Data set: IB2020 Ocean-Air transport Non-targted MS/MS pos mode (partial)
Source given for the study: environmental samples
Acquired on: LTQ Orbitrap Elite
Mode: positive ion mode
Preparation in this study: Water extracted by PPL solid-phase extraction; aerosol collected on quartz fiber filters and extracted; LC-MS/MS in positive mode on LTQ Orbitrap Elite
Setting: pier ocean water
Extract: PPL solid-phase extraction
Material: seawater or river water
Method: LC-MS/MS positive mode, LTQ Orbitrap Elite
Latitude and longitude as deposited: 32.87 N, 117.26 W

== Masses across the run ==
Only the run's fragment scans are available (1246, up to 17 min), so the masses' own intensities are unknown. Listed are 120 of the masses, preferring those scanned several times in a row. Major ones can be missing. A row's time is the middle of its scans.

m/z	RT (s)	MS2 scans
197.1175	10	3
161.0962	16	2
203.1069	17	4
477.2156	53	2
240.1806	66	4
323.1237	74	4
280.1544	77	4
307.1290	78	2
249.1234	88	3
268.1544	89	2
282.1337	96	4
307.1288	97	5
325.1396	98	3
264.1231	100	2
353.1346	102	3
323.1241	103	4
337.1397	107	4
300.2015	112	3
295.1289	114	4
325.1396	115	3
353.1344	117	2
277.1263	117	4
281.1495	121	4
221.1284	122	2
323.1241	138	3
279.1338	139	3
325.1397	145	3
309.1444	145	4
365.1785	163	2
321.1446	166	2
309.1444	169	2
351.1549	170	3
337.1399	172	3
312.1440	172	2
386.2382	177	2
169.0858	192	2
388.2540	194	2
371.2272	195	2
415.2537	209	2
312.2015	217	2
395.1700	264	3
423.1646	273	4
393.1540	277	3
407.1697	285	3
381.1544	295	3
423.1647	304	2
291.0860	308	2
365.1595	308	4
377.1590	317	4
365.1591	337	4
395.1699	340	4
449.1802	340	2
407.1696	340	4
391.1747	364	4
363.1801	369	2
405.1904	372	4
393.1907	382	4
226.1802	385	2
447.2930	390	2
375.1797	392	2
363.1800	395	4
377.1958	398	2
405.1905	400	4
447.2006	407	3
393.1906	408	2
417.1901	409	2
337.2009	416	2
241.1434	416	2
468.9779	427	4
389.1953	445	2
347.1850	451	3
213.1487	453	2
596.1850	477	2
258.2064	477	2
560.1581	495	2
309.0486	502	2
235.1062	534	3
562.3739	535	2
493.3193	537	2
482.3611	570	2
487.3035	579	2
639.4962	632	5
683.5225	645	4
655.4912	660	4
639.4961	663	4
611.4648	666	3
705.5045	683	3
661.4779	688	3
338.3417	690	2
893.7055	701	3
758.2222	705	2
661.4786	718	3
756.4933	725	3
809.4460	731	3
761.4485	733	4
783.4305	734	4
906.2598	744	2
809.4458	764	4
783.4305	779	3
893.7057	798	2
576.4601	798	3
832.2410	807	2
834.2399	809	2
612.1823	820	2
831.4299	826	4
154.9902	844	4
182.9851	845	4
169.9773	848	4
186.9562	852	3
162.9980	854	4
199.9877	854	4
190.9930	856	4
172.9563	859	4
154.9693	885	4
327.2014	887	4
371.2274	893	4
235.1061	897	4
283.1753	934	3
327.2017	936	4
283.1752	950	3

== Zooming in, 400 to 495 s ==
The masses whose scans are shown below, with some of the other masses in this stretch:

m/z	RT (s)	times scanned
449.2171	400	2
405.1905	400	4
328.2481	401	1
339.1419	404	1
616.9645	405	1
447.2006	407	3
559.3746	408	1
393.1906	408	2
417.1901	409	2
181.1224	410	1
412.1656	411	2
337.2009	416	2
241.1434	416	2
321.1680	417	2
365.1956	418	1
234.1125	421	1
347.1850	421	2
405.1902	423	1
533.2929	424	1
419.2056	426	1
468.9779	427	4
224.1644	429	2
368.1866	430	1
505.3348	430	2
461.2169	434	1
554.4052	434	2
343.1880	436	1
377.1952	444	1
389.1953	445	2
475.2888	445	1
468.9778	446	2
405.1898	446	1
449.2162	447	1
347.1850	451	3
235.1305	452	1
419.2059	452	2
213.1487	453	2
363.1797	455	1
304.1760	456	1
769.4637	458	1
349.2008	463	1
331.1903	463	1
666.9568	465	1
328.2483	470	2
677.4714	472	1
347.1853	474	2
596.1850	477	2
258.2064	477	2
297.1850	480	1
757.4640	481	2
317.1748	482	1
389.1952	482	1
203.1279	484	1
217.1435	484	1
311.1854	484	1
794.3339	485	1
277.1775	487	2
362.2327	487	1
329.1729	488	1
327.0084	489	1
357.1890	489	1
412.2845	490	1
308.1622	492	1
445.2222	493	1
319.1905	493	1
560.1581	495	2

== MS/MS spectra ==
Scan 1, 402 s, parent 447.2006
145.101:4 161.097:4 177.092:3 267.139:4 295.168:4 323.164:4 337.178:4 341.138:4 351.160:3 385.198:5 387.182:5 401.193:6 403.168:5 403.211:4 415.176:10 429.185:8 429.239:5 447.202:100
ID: Best ion formula, uncertain: C24H31O8+. A better scan would help confirm this.

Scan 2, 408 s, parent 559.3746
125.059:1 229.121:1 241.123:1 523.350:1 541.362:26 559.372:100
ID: Best ion formula, uncertain: C32H51N2O6+.
Peak assignments: 541.362 C32H49N2O5+ (H2O lost); 559.372 precursor

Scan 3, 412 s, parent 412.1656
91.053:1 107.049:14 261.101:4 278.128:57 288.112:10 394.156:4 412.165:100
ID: [M+H]+ of Coelenteramide (C25H21N3O3); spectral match. O=C(Cc1ccc(O)cc1)Nc1ncc(-c2ccc(O)cc2)nc1Cc1ccccc1.
Peak assignments: 91.053 C7H7+ benzyl/tropylium; 107.049 C7H7O+ hydroxybenzyl; 261.101 C17H13N2O+ (piece *c1ncc(-c2ccc(O)cc2)nc1Cc1ccccc1); 278.128 C17H16N3O+ (piece *Nc1ncc(-c2ccc(O)cc2)nc1Cc1ccccc1); 288.112 C18H14N3O+ (C7H8O2 lost); 412.165 precursor

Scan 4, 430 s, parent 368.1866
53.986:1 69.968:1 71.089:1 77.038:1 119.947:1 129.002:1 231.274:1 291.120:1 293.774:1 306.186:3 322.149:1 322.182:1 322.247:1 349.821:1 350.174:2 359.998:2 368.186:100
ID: Best ion formula, uncertain: C17H31NNaO4S+. This ion alone may not settle the call.

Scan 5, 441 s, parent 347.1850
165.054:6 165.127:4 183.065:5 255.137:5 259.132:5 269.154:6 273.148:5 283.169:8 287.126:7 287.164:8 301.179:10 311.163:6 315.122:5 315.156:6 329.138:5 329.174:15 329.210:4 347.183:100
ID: Ion formula C20H27O5+; adduct and structure open.
Peak assignments: 165.054 C9H9O3+ (C11H18O2 lost); 165.127 C11H17O+ (C9H10O4 lost); 183.065 C9H11O4+ (C11H16O lost); 255.137 C17H19O2+ (C3H8O3 lost); 259.132 C16H19O3+ (C4H8O2 lost); 273.148 C17H21O3+ (C3H6O2 lost); 283.169 C19H23O2+ (CH2O2 + H2O lost); 287.126 C17H19O4+ (C3H8O lost); 287.164 C18H23O3+ (C2H4O2 lost); 301.179 C19H25O3+ (CH2O2 lost); 311.163 C20H23O3+ (2 H2O lost); 329.174 C20H25O4+ (H2O lost); 347.183 precursor

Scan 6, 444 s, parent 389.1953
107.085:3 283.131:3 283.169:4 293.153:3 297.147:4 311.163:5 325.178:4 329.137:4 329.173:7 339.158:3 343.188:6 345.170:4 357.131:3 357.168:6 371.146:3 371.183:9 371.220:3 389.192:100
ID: Ion formula C22H29O6+; adduct and structure open.
Peak assignments: 107.085 C8H11+; 283.131 C18H19O3+ (C4H10O3 lost); 283.169 C19H23O2+ (C3H6O4 lost); 293.153 C20H21O2+; 297.147 C19H21O3+ (C3H8O3 lost); 311.163 C20H23O3+ (C2H6O3 lost); 325.178 C21H25O3+ (CH2O2 + H2O lost); 329.137 C19H21O5+ (C3H8O lost); 329.173 C20H25O4+ (C2H4O2 lost); 339.158 C21H23O4+; 343.188 C21H27O4+ (CH2O2 lost); 357.168 C21H25O5+ (CH4O lost); 371.183 C22H27O5+ (H2O lost); 389.192 precursor

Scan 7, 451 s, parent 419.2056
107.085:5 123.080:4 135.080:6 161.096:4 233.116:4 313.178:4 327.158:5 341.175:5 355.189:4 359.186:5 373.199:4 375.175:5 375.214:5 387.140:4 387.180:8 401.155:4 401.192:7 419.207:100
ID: Best ion formula, uncertain: C23H31O7+.
Peak assignments: 107.085 C8H11+; 123.080 C8H11O+; 135.080 C9H11O+; 161.096 C11H13O+; 233.116 C14H17O3+ (C9H14O4 lost); 313.178 C20H25O3+ (C3H6O4 lost); 327.158 C20H23O4+ (C3H8O3 lost); 355.189 C22H27O4+ (CH2O2 + H2O lost); 373.199 C22H29O5+ (CH2O2 lost); 387.180 C22H27O6+ (CH4O lost); 419.207 precursor

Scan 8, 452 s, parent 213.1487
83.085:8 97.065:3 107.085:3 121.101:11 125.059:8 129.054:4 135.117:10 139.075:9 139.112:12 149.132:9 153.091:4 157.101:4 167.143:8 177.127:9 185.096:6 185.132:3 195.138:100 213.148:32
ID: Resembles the [M+H]+ spectrum of Loliolide (CC1(C)CC(O)CC2(C)OC(=O)C=C12, m/z 197.1172); the precursor differs by +CH4. 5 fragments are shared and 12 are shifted. Likely C12H20O3, observed as [M+H]+. The formula is firmer than the structure.
Peak assignments: 107.085 C8H11+ (C4H10O3 lost); 121.101 C9H13+ (C3H8O3 lost); 135.117 C10H15+ (C2H6O3 lost); 139.075 C8H11O2+ (C4H10O lost); 139.112 C9H15O+ (C3H6O2 lost); 149.132 C11H17+ (CH2O2 + H2O lost); 153.091 C9H13O2+ (C3H8O lost); 167.143 C11H19O+ (CH2O2 lost); 177.127 C12H17O+ (2 H2O lost); 195.138 C12H19O2+ (H2O lost); 213.148 precursor

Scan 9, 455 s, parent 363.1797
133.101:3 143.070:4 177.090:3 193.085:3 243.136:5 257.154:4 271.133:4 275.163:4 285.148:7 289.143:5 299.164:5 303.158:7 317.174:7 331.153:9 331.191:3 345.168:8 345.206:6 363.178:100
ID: C20H27O6+; most likely C20H26O6 as [M+H]+. No structure assigned.
Peak assignments: 133.101 C10H13+; 143.070 C7H11O3+; 177.090 C11H13O2+ (C9H14O4 lost); 193.085 C11H13O3+ (C9H14O3 lost); 243.136 C16H19O2+ (C4H8O4 lost); 275.163 C17H23O3+ (C3H4O3 lost); 285.148 C18H21O3+ (C2H6O3 lost); 289.143 C17H21O4+ (C3H6O2 lost); 299.164 C19H23O3+ (CH2O2 + H2O lost); 303.158 C18H23O4+ (C2H4O2 lost); 317.174 C19H25O4+ (CH2O2 lost); 331.153 C19H23O5+ (CH4O lost); 345.168 C20H25O5+ (H2O lost); 363.178 precursor

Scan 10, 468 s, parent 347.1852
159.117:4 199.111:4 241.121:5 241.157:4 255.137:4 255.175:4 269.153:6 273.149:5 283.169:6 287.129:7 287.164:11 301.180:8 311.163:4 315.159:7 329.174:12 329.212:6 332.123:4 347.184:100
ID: Ion formula C20H27O5+; adduct and structure open.
Peak assignments: 159.117 C12H15+ (C8H12O5 lost); 199.111 C14H15O+ (C6H12O4 lost); 241.121 C16H17O2+ (C4H10O3 lost); 255.137 C17H19O2+ (C3H8O3 lost); 269.153 C18H21O2+ (C2H6O3 lost); 283.169 C19H23O2+ (CH2O2 + H2O lost); 311.163 C20H23O3+ (2 H2O lost); 329.174 C20H25O4+ (H2O lost); 347.184 precursor
Ranked candidates for C20H26O5 [M+H]+: gibberellin A4 methyl ester, C=C1CC23CC1CCC2C12CCC(O)C(C)(C(=O)O1)C2C3C(=O)OC (14%); other (86%)

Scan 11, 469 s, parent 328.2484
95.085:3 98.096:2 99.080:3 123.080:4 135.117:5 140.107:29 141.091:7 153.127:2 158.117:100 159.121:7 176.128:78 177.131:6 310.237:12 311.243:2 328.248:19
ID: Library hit: CC(C)CC1NC(=O)CCCCCCCC(C)OC(=O)CC1O; C18H33NO4; [M+H]+. No standard was run, so an isomer is possible.
Peak assignments: 123.080 C8H11O+; 135.117 C10H15+ (C8H19NO4 lost); 140.107 C8H14NO+ (C10H20O3 lost); 158.117 C8H16NO2+ (C10H18O2 lost); 176.128 C8H18NO3+ (C10H16O lost); 310.237 C18H32NO3+ (H2O lost); 328.248 precursor

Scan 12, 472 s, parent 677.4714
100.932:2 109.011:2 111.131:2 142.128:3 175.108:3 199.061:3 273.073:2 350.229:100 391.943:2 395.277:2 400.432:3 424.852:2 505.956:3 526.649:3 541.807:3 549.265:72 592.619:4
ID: Comes out with scan 11, and the two masses fit one molecule, C18H33NO4, as [M+H]+ there and [2M+Na]+ here. [2M+Na]+ of C18H33NO4; probably CC(C)CC1NC(=O)CCCCCCCC(C)OC(=O)CC1O or a near isomer. This ion alone may not settle the call.
Peak assignments: 350.229 C18H33NNaO4+

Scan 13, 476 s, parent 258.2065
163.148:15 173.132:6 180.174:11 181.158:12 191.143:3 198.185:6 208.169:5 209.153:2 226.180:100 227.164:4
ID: C14H28NO3+; most likely C14H27NO3 as [M+H]+. No structure assigned.
Peak assignments: 163.148 C12H19+; 173.132 C13H17+; 180.174 C12H22N+ (C2H6O3 lost); 181.158 C12H21O+ (C2H7NO2 lost); 198.185 C12H24NO+ (C2H4O2 lost); 208.169 C13H22NO+; 226.180 C13H24NO2+ (CH4O lost)
Ranked candidates for C14H27NO3 [M+H]+: COC(=O)CCCCCCCCCCCC(N)=O (in silico) (9%); 14-amino-14-oxotetradecanoic acid, NC(=O)CCCCCCCCCCCCC(=O)O (in silico) (3%); other (88%)

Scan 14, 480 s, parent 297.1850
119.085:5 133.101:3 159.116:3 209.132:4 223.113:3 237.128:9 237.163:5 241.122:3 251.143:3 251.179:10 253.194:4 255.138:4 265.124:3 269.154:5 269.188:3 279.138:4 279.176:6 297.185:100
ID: Ion formula C20H25O2+; adduct and structure open.
Peak assignments: 119.085 C9H11+ (C11H14O2 lost); 133.101 C10H13+ (C10H12O2 lost); 159.116 C12H15+ (C8H10O2 lost); 209.132 C16H17+ (C4H8O2 lost); 237.163 C18H21+ (C2H4O2 lost); 241.122 C16H17O2+ (C4H8 lost); 251.179 C19H23+ (CH2O2 lost); 253.194 C19H25+ (CO2 lost); 255.138 C17H19O2+ (C3H6 lost); 269.188 C19H25O+ (CO lost); 297.185 precursor

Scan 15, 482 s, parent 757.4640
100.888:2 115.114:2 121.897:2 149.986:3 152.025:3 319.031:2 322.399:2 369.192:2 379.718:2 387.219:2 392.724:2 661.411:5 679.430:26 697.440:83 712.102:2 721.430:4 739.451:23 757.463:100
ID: C42H65N2O10+; most likely C42H64N2O10 as [M+H]+. No structure assigned.
Peak assignments: 679.430 C40H59N2O7+ (C2H6O3 lost); 697.440 C40H61N2O8+ (C2H4O2 lost); 739.451 C42H63N2O9+ (H2O lost); 757.463 precursor
Ranked candidates for C42H64N2O10 [M+H]+: CNCCNCC1(O)C2OC(=O)C=C2C2C(CC3(O)C2(C)CCC2C3(O)CC3CC(C(C)C4CCCC4)CCC4C(O)CCC2(C=O)C34OC(C)=O)C1O (in silico) (5%); CNCCNCC1(O)C2OC(=O)C=C2C2C(CC3(OC(C)=O)C2(C)CCC2C3(O)CC3CC(C(C)C4CCCC4)CCC4C(O)CCC2(C=O)C34O)C1O (in silico) (3%); CNCCNCC1(O)C2OC(=O)C=C2C2C(CC3(O)C2(C)CCC2C3(O)CC3CC(C(C)C4CCCC4)CCC4C(OC(C)=O)CCC2(C=O)C34O)C1O (in silico) (3%); other (89%)

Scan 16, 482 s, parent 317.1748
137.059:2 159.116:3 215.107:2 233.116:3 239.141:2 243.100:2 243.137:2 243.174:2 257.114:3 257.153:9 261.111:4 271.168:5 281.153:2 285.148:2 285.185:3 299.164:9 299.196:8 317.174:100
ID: Ion formula C19H25O4+; adduct and structure open.
Peak assignments: 137.059 C8H9O2+ (C11H16O2 lost); 159.116 C12H15+ (C7H10O4 lost); 215.107 C14H15O2+ (C5H10O2 lost); 233.116 C14H17O3+ (C5H8O lost); 243.100 C15H15O3+ (C4H10O lost); 243.137 C16H19O2+ (C3H6O2 lost); 243.174 C17H23O+ (C2H2O3 lost); 257.153 C17H21O2+ (C2H4O2 lost); 261.111 C15H17O4+ (C4H8 lost); 271.168 C18H23O2+ (CH2O2 lost); 281.153 C19H21O2+ (2 H2O lost); 285.148 C18H21O3+ (CH4O lost); 299.164 C19H23O3+ (H2O lost); 317.174 precursor

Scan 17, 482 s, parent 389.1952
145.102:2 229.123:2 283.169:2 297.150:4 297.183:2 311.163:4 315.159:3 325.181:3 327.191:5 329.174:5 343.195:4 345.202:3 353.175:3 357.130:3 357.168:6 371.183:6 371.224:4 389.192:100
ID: Best ion formula, uncertain: C22H29O6+.
Peak assignments: 283.169 C19H23O2+ (C3H6O4 lost); 297.183 C20H25O2+ (C2H4O4 lost); 311.163 C20H23O3+ (C2H6O3 lost); 315.159 C19H23O4+ (C3H6O2 lost); 329.174 C20H25O4+ (C2H4O2 lost); 357.168 C21H25O5+ (CH4O lost); 389.192 precursor

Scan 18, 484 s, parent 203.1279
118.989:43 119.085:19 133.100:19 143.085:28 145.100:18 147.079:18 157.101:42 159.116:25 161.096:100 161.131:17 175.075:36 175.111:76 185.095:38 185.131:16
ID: Best ion formula, uncertain: C10H19O4+. May be an in-source fragment.

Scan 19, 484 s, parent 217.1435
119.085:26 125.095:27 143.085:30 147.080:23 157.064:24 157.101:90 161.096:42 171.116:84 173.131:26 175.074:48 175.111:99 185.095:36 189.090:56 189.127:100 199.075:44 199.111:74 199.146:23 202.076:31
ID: Best ion formula, uncertain: C11H21O4+. A better scan would help confirm this.

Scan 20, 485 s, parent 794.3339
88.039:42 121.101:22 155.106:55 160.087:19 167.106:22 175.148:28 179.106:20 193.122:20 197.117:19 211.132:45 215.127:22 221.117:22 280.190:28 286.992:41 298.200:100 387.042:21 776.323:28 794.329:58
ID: Low-mass fragments fit 167.106 C10H15O2+, 155.106 C9H15O2+, 121.101 C9H13+, 88.039 C3H6NO2+. Formula: undetermined. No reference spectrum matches.

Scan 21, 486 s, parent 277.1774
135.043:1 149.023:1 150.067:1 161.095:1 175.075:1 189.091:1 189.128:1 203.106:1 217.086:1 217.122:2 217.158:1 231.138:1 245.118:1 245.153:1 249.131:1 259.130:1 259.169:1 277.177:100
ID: Ion formula C15H26NaO3+; adduct and structure open. This ion alone may not settle the call.

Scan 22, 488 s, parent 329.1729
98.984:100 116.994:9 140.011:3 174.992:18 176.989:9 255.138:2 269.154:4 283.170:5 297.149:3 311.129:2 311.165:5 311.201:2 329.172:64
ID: Ranked ion formulas (unconfirmed): C13H30O7P+, score 0.13. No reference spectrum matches.

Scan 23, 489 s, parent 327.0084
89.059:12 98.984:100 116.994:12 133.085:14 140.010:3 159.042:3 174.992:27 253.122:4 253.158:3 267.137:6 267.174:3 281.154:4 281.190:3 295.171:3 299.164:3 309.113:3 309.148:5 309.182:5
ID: C9H19Cl3O4P+; most likely C9H18Cl3O4P as [M+H]+. No structure assigned. Class: Organic phosphoric acids and derivatives. A better scan would help confirm this.
Ranked candidates for C9H18Cl3O4P [M+H]+: Tris(1-chloro-2-propyl)phosphate, CC(CCl)OP(=O)(OC(C)CCl)OC(C)CCl (34%); Tris(2-chloropropyl) phosphate, CC(Cl)COP(=O)(OCC(C)Cl)OCC(C)Cl (9%); other (57%)

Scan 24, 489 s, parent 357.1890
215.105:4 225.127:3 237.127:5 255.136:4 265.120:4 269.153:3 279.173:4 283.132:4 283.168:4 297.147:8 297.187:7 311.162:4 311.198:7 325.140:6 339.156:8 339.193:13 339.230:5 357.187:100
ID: Formula: undetermined. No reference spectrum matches.

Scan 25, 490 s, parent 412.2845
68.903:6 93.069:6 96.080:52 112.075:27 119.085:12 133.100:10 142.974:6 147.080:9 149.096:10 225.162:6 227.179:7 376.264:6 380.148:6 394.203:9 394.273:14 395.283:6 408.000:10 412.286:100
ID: Precursor loses H2O to 394.273. Ranked ion formulas (unconfirmed): C26H38NO3+, score 0.95. Assuming C26H38NO3+: assigned product ions: 394.273 C26H36NO2+, 227.179 C17H23+, 225.162 C17H21+, 149.096 C10H13O+, 147.080 C10H11O+, 133.100 C10H13+, 119.085 C9H11+, 112.075 C6H10NO+, 96.080 C6H10N+, 93.069 C7H9+. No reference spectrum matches.

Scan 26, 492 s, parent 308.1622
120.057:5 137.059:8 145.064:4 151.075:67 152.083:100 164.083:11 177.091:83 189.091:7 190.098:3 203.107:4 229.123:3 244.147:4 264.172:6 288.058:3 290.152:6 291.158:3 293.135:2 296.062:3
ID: Low-mass fragments fit 151.075 C9H11O2+, 137.059 C8H9O2+. Ranked ion formulas (unconfirmed): C13H27NO5P+, score 0.17. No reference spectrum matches.

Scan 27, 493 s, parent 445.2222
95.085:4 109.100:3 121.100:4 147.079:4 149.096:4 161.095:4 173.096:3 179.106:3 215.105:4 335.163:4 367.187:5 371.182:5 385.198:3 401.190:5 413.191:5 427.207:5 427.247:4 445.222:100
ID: Ion formula C25H33O7+; adduct and structure open.
Peak assignments: 95.085 C7H11+; 109.100 C8H13+; 121.100 C9H13+; 147.079 C10H11O+; 149.096 C10H13O+; 161.095 C11H13O+; 173.096 C12H13O+; 179.106 C11H15O2+; 215.105 C14H15O2+; 335.163 C22H23O3+; 445.222 precursor

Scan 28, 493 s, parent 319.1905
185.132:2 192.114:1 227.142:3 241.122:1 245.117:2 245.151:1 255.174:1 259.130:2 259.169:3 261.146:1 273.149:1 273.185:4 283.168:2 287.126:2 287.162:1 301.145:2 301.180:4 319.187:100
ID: Precursor loses CH4O to 287.162, 2 H2O to 283.168, CH2O2 to 273.185, C2H4O2 to 259.169. Formula: undetermined. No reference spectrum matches.

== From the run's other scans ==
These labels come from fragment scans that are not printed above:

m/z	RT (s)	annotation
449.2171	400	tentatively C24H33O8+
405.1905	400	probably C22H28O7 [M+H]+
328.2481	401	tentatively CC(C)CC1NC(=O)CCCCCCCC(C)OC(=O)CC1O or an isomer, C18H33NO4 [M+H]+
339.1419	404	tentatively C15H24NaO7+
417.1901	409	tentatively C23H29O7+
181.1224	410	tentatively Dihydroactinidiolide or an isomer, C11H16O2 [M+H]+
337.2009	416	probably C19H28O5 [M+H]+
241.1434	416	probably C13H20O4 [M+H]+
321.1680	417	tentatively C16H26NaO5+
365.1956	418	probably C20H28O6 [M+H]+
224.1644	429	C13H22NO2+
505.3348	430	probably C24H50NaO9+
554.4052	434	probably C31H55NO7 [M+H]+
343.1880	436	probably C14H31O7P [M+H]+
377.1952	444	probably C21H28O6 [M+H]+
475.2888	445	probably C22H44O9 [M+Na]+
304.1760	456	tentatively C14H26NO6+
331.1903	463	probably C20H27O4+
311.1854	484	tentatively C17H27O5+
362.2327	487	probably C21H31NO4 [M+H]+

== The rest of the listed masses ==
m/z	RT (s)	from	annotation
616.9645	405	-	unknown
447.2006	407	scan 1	tentatively C24H31O8+
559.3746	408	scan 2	tentatively C32H51N2O6+
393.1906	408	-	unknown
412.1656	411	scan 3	putatively Coelenteramide, C25H21N3O3 [M+H]+
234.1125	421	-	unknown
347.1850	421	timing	probably [M+H-H2O]+ of the molecule that gives 365.1956 (C20H28O6)
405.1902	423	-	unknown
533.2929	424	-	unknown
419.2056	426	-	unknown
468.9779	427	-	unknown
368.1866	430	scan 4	tentatively C17H31NNaO4S+
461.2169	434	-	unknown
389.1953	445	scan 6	C22H29O6+
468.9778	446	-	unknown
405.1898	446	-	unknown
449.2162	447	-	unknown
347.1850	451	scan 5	C20H27O5+
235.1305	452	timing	probably [M+Na]+ of the molecule that gives 213.1487 (C12H20O3)
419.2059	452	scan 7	tentatively C23H31O7+
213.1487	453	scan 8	probably C12H20O3 [M+H]+
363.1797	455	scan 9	probably C20H26O6 [M+H]+
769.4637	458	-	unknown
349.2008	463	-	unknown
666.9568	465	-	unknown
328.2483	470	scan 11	putatively CC(C)CC1NC(=O)CCCCCCCC(C)OC(=O)CC1O, C18H33NO4 [M+H]+
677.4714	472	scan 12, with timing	probably [2M+Na]+ of the molecule that gives 328.2483 (putatively CC(C)CC1NC(=O)CCCCCCCC(C)OC(=O)CC1O)
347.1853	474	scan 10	C20H27O5+
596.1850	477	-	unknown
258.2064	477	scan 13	probably C14H27NO3 [M+H]+
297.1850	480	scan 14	C20H25O2+
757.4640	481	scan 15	probably C42H64N2O10 [M+H]+
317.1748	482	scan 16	C19H25O4+
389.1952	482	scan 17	tentatively C22H29O6+
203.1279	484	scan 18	tentatively C10H19O4+
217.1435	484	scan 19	tentatively C11H21O4+
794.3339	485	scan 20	unknown
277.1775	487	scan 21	probably C15H26NaO3+
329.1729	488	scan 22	unknown
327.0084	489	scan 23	probably C9H18Cl3O4P [M+H]+
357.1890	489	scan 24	unknown
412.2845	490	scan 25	unknown
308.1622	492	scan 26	unknown
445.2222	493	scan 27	C25H33O7+
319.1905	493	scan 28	unknown
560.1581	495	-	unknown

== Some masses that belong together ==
- At 418 s, 2 masses probably come from one molecule, C20H28O6: 365.1956 [M+H]+ and 347.1850 [M+H-H2O]+.
- At 453 s, 2 masses probably come from one molecule, C12H20O3: 213.1487 [M+H]+ and 235.1305 [M+Na]+.
- At 470 s, 2 masses probably come from one molecule, putatively CC(C)CC1NC(=O)CCCCCCCC(C)OC(=O)CC1O (C18H33NO4): 328.2483 [M+H]+ and 677.4714 [2M+Na]+.